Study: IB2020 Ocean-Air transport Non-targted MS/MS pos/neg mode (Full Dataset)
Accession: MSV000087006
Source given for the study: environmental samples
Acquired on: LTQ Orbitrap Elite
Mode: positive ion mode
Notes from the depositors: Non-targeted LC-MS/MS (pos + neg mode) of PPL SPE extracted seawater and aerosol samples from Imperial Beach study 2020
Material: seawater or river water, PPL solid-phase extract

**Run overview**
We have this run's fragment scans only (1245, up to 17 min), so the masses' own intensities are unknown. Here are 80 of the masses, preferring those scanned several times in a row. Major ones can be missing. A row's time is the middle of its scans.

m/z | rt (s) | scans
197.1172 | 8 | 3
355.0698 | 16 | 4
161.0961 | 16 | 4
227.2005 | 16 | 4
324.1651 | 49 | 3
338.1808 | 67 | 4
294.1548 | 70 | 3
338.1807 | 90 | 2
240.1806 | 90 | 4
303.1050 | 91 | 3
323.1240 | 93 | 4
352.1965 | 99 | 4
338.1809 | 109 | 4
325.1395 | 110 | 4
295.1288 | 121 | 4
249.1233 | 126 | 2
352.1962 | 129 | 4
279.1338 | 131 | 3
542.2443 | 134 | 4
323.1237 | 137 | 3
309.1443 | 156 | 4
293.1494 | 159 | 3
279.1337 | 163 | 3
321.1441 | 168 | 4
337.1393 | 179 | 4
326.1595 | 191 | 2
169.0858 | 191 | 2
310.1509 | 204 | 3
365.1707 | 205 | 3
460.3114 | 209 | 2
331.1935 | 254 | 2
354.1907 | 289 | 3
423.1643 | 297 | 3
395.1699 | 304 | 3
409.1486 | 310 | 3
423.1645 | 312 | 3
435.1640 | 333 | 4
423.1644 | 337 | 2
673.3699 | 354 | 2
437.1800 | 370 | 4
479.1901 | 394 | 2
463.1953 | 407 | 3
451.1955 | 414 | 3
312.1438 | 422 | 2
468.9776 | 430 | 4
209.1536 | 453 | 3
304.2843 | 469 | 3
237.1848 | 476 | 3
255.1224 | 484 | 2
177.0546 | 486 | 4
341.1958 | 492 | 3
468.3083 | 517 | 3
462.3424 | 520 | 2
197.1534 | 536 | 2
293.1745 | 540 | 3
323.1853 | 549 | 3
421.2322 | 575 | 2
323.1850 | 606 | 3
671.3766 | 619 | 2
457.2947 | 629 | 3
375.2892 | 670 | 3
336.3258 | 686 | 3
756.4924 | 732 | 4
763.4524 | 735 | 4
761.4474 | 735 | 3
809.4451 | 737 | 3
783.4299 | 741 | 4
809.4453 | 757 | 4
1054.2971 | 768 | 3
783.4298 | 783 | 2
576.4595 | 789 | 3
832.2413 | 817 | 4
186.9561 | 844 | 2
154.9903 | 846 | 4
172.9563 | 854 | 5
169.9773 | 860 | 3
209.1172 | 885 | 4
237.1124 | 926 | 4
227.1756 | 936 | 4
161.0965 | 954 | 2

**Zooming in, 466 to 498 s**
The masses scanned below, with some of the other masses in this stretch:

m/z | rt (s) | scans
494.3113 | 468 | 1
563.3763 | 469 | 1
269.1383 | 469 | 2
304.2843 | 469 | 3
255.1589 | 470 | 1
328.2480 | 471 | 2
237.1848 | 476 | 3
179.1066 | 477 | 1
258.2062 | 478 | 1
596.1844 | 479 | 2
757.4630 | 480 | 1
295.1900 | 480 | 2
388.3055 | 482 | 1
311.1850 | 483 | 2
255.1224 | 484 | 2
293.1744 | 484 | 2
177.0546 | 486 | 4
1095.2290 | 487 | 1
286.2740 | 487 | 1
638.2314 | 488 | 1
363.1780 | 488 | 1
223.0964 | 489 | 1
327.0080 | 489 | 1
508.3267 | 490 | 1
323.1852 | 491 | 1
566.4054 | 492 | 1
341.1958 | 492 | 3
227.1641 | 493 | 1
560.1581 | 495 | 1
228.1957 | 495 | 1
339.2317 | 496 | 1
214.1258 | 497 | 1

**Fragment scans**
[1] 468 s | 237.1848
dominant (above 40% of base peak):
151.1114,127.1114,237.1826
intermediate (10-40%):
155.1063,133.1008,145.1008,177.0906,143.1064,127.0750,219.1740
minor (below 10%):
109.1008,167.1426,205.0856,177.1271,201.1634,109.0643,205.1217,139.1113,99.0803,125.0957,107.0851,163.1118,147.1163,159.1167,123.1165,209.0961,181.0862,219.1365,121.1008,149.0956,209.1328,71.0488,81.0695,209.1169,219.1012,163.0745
The ion is C15H25O2+. (p = 1.00).
Annotated peaks:
- 237.1826 = precursor
- 219.1740 = C15H23O+ loss of H2O
- 201.1634 = C15H21+ loss of 2 H2O
- 177.1271 = C12H17O+ loss of C3H8O
- 167.1426 = C11H19O+ loss of C4H6O
- 163.1118 = C11H15O+ loss of C4H10O
- 159.1167 = C12H15+
- 155.1063 = C9H15O2+ loss of C6H10
- 151.1114 = C10H15O+ loss of C5H10O
- 149.0956 = C10H13O+ loss of C5H12O
- 147.1163 = C11H15+ loss of C4H10O2
- 143.1064 = C8H15O2+ loss of C7H10
- 139.1113 = C9H15O+ loss of C6H10O
- 133.1008 = C10H13+ loss of C5H12O2
- 127.1114 = C8H15O+ loss of C7H10O
- 127.0750 = C7H11O2+ loss of C8H14
- 125.0957 = C8H13O+ loss of C7H12O
- 123.1165 = C9H15+ loss of C6H10O2
- 121.1008 = C9H13+ loss of C6H12O2
- 109.1008 = C8H13+ loss of C7H12O2
- 109.0643 = C7H9O+ loss of C8H16O
- 107.0851 = C8H11+ loss of C7H14O2
- 99.0803 = C6H11O+ loss of C9H14O
- 81.0695 = C6H9+ loss of C9H16O2
- 71.0488 = C4H7O+ loss of C11H18O

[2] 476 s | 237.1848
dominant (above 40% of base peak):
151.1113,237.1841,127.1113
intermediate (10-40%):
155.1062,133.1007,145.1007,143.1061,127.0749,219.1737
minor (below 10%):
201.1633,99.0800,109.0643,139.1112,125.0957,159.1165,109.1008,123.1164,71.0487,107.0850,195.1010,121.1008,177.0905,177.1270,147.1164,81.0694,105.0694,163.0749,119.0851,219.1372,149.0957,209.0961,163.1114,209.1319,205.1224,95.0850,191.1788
The ion is C15H25O2+. (p = 1.00).
Annotated peaks:
- 237.1841 = precursor
- 219.1737 = C15H23O+ loss of H2O
- 201.1633 = C15H21+ loss of 2 H2O
- 177.1270 = C12H17O+ loss of C3H8O
- 159.1165 = C12H15+
- 155.1062 = C9H15O2+ loss of C6H10
- 151.1113 = C10H15O+ loss of C5H10O
- 147.1164 = C11H15+ loss of C4H10O2
- 143.1061 = C8H15O2+ loss of C7H10
- 139.1112 = C9H15O+ loss of C6H10O
- 133.1007 = C10H13+ loss of C5H12O2
- 127.1113 = C8H15O+ loss of C7H10O
- 127.0749 = C7H11O2+ loss of C8H14
- 125.0957 = C8H13O+ loss of C7H12O
- 123.1164 = C9H15+ loss of C6H10O2
- 121.1008 = C9H13+ loss of C6H12O2
- 119.0851 = C9H11+ loss of C6H14O2
- 109.1008 = C8H13+ loss of C7H12O2
- 109.0643 = C7H9O+ loss of C8H16O
- 107.0850 = C8H11+ loss of C7H14O2
- 105.0694 = C8H9+ loss of C7H16O2
- 99.0800 = C6H11O+ loss of C9H14O
- 81.0694 = C6H9+ loss of C9H16O2
- 71.0487 = C4H7O+ loss of C11H18O

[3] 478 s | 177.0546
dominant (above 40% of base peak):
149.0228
Tentatively Monoethyl phthalate, CCOC(=O)c1ccccc1C(=O)O (C10H10O4, [M+H-H2O]+). (p = 0.63).
Ranked candidates for C10H10O4 [M+H-H2O]+:
- Monoethyl phthalate, CCOC(=O)c1ccccc1C(=O)O: 0.63
- something else: 0.37
Annotated peaks:
- 149.0228 = C8H5O3+ loss of C2H4

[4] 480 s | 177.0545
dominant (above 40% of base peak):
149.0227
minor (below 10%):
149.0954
The ion is C10H9O3+. (p = 0.98).
Annotated peaks:
- 149.0227 = C8H5O3+ loss of C2H4

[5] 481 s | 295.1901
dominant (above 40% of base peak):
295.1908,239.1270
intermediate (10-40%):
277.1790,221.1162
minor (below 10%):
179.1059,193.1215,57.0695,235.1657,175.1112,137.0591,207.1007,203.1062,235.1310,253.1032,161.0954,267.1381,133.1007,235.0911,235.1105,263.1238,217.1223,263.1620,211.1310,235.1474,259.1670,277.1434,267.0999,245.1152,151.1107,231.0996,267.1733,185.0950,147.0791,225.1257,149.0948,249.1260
Ion C17H27O4+, likely [M+H]+ of C17H26O4; structure open. (p = 0.89).
Ranked candidates for C17H26O4 [M+H]+:
- CC(C)(C)C1=CC(O)(CCC(=O)O)C=C(C(C)(C)C)C1=O: 0.20
- something else: 0.80
Annotated peaks:
- 295.1908 = precursor
- 277.1790 = C17H25O3+ loss of H2O
- 239.1270 = C13H19O4+ loss of C4H8
- 235.1310 = C14H19O3+ loss of C3H8O
- 221.1162 = C13H17O3+ loss of C4H10O
- 217.1223 = C14H17O2+
- 207.1007 = C12H15O3+ loss of C5H12O
- 193.1215 = C12H17O2+ loss of C5H10O2
- 179.1059 = C11H15O2+ loss of C6H12O2
- 175.1112 = C12H15O+ loss of C5H12O3
- 161.0954 = C11H13O+ loss of C6H14O3
- 137.0591 = C8H9O2+ loss of C9H18O2
- 133.1007 = C10H13+ loss of C7H14O4
- 57.0695 = C4H9+

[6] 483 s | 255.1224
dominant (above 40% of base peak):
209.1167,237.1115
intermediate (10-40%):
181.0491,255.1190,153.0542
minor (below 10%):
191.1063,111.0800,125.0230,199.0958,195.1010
The ion is C13H19O5+. (p = 1.00).
Annotated peaks:
- 255.1190 = precursor
- 237.1115 = C13H17O4+ loss of H2O
- 209.1167 = C12H17O3+ loss of CH2O2
- 191.1063 = C12H15O2+ loss of CH2O2 + H2O
- 181.0491 = C9H9O4+ loss of C4H10O
- 153.0542 = C8H9O3+ loss of C5H10O2

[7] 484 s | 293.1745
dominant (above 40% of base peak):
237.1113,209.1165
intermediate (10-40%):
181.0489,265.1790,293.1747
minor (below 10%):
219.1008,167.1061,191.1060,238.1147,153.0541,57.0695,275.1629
Ion C17H25O4+, likely [M+H]+ of C17H24O4; structure open. (p = 0.82).
Annotated peaks:
- 293.1747 = precursor
- 265.1790 = C16H25O3+ loss of CO
- 237.1113 = C13H17O4+ loss of C4H8
- 219.1008 = C13H15O3+ loss of C4H10O
- 209.1165 = C12H17O3+ loss of C5H8O
- 191.1060 = C12H15O2+ loss of C5H10O2
- 181.0489 = C9H9O4+ loss of C8H16
- 167.1061 = C10H15O2+ loss of C7H10O2

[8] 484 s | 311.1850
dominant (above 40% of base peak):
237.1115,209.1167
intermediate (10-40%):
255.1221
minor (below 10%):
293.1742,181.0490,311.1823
Ion C17H27O5+, likely [M+H]+ of C17H26O5; structure open. (p = 0.83).
Annotated peaks:
- 311.1823 = precursor
- 255.1221 = C13H19O5+ loss of C4H8
- 237.1115 = C13H17O4+ loss of C4H10O
- 209.1167 = C12H17O3+ loss of C5H10O2

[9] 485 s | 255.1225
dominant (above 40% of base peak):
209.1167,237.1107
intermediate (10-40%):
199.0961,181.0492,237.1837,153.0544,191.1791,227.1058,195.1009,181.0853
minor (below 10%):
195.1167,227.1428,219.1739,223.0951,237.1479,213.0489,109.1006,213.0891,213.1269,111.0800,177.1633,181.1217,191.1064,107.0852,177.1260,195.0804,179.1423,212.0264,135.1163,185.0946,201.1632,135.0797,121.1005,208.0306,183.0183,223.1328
Ion C13H19O5+, likely [M+H]+ of C13H18O5; structure open. (p = 0.90).
Annotated peaks:
- 237.1107 = C13H17O4+ loss of H2O
- 223.0951 = C12H15O4+ loss of CH4O
- 209.1167 = C12H17O3+ loss of CH2O2
- 199.0961 = C10H15O4+ loss of C3H4O
- 195.1009 = C11H15O3+ loss of C2H4O2
- 191.1064 = C12H15O2+ loss of CH2O2 + H2O
- 181.1217 = C11H17O2+ loss of C2H2O3
- 181.0853 = C10H13O3+ loss of C3H6O2
- 181.0492 = C9H9O4+ loss of C4H10O
- 177.1260 = C12H17O+ loss of CH2O4
- 153.0544 = C8H9O3+ loss of C5H10O2
- 111.0800 = C7H11O+ loss of C6H8O4
- 109.1006 = C8H13+ loss of C5H6O5
- 107.0852 = C8H11+ loss of C5H8O5

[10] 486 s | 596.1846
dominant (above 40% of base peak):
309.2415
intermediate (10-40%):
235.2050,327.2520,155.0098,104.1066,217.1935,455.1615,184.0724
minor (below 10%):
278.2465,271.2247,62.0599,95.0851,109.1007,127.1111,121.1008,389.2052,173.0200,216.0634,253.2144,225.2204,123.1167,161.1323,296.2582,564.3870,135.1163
Fragments with one fitting formula: 127.1111 C8H15O+, 121.1008 C9H13+, 109.1007 C8H13+, 104.1066 C5H14NO+, 95.0851 C7H11+, 62.0599 C2H8NO+. Candidate ion formulas, none certain: C22H35N3O14P+, score 0.10.

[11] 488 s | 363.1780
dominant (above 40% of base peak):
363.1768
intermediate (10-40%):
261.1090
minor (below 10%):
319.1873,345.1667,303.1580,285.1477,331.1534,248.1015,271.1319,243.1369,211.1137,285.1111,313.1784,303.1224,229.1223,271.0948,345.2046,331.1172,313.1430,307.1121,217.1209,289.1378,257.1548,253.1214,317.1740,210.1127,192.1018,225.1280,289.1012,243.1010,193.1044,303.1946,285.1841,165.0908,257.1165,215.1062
Best ion formula, uncertain: C18H28NaO6+. This ion alone may not settle the call. (p = 0.52).
Annotated peaks:
- 363.1768 = precursor
- 345.1667 = C18H26NaO5+ loss of H2O
- 319.1873 = C17H28NaO4+ loss of CO2
- 303.1580 = C18H23O4+
- 285.1477 = C18H21O3+
- 271.1319 = C17H19O3+
- 261.1090 = C13H18NaO4+ loss of C5H10O2
- 257.1165 = C16H17O3+
- 253.1214 = C17H17O2+
- 248.1015 = C12H17NaO4+•
- 243.1369 = C16H19O2+
- 243.1010 = C15H15O3+
- 229.1223 = C15H17O2+
- 217.1209 = C14H17O2+
- 165.0908 = C10H13O2+ loss of C8H15NaO4

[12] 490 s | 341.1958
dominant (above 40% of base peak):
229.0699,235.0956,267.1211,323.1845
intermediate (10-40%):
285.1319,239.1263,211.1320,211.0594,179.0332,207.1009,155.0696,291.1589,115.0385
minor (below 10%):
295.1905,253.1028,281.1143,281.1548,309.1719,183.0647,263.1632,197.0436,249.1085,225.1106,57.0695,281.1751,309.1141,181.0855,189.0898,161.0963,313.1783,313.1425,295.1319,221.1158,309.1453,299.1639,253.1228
The ion is C18H29O6+. (p = 0.97).
Annotated peaks:
- 323.1845 = C18H27O5+ loss of H2O
- 285.1319 = C14H21O6+ loss of C4H8
- 267.1211 = C14H19O5+ loss of C4H10O
- 263.1632 = C16H23O3+ loss of C2H6O3
- 239.1263 = C13H19O4+ loss of C5H10O2
- 229.0699 = C10H13O6+ loss of C8H16
- 225.1106 = C12H17O4+ loss of C6H12O2
- 211.1320 = C12H19O3+ loss of C6H10O3
- 211.0594 = C10H11O5+ loss of C8H18O
- 207.1009 = C12H15O3+ loss of C6H14O3
- 197.0436 = C9H9O5+ loss of C9H20O
- 183.0647 = C9H11O4+ loss of C9H18O2
- 179.0332 = C9H7O4+
- 155.0696 = C8H11O3+ loss of C10H18O3
- 115.0385 = C5H7O3+
- 57.0695 = C4H9+

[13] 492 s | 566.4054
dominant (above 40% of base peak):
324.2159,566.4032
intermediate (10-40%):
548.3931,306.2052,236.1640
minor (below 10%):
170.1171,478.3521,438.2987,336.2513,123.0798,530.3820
Best ion formula, uncertain: C32H56NO7+. A better scan would help confirm this. (p = 0.71).
Annotated peaks:
- 566.4032 = precursor
- 548.3931 = C32H54NO6+ loss of H2O
- 478.3521 = C28H48NO5+ loss of C4H8O2
- 324.2159 = C18H30NO4+
- 306.2052 = C18H28NO3+
- 236.1640 = C14H22NO2+
- 170.1171 = C9H16NO2+

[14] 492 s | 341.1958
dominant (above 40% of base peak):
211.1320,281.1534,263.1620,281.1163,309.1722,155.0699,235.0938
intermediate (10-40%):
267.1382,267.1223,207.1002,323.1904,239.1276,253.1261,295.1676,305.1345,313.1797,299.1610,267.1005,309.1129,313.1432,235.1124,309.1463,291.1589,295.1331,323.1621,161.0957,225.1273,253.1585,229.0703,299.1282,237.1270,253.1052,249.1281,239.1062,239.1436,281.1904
The ion is C18H29O6+. A better scan would help confirm this.

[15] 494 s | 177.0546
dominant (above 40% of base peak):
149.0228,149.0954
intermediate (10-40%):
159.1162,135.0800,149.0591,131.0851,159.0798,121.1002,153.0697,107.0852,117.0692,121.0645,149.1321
Tentatively Monoethyl phthalate, CCOC(=O)c1ccccc1C(=O)O (C10H10O4, [M+H-H2O]+).

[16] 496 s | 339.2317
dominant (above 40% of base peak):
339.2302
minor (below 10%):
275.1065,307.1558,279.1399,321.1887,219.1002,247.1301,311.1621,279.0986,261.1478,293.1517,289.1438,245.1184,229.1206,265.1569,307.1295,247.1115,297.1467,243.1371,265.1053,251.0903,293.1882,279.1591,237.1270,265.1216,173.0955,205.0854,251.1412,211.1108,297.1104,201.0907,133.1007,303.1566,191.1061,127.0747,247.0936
Mass differences fit C2H6O to 293.1882. Fragments with one fitting formula: 133.1007 C10H13+, 127.0747 C7H11O2+.

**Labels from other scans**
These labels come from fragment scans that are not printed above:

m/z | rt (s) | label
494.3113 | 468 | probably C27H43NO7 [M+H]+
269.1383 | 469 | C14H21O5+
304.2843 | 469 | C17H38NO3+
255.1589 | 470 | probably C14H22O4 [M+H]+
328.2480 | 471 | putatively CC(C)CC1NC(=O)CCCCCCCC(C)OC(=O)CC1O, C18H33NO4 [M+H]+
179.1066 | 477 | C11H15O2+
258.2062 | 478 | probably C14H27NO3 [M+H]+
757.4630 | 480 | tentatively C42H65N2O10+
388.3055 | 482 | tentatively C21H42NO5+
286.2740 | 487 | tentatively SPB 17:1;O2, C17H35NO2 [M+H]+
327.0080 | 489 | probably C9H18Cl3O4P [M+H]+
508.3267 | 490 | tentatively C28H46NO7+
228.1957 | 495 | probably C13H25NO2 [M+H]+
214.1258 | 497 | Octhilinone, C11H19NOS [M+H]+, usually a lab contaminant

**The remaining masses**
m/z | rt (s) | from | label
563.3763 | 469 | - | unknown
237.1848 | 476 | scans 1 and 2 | C15H25O2+
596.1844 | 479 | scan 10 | unknown
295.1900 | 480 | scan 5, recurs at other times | probably C17H26O4 [M+H]+ (perhaps background, or a peak's tail)
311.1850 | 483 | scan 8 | probably C17H26O5 [M+H]+
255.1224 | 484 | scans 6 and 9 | probably C13H18O5 [M+H]+
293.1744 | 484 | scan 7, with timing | probably [M+H-H2O]+ of the molecule that gives 311.1850 (C17H26O5)
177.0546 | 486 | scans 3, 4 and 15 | tentatively Monoethyl phthalate, C10H10O4 [M+H-H2O]+, usually a lab contaminant
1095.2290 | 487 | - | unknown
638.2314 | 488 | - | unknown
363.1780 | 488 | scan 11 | tentatively C18H28NaO6+
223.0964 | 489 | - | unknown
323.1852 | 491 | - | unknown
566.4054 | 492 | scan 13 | tentatively C32H56NO7+
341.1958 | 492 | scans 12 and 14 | C18H29O6+
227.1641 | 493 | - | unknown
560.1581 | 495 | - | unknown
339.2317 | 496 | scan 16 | unknown

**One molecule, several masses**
- At 483 s, 2 masses probably come from one molecule, C17H26O5: 311.1850 [M+H]+ and 293.1744 [M+H-H2O]+.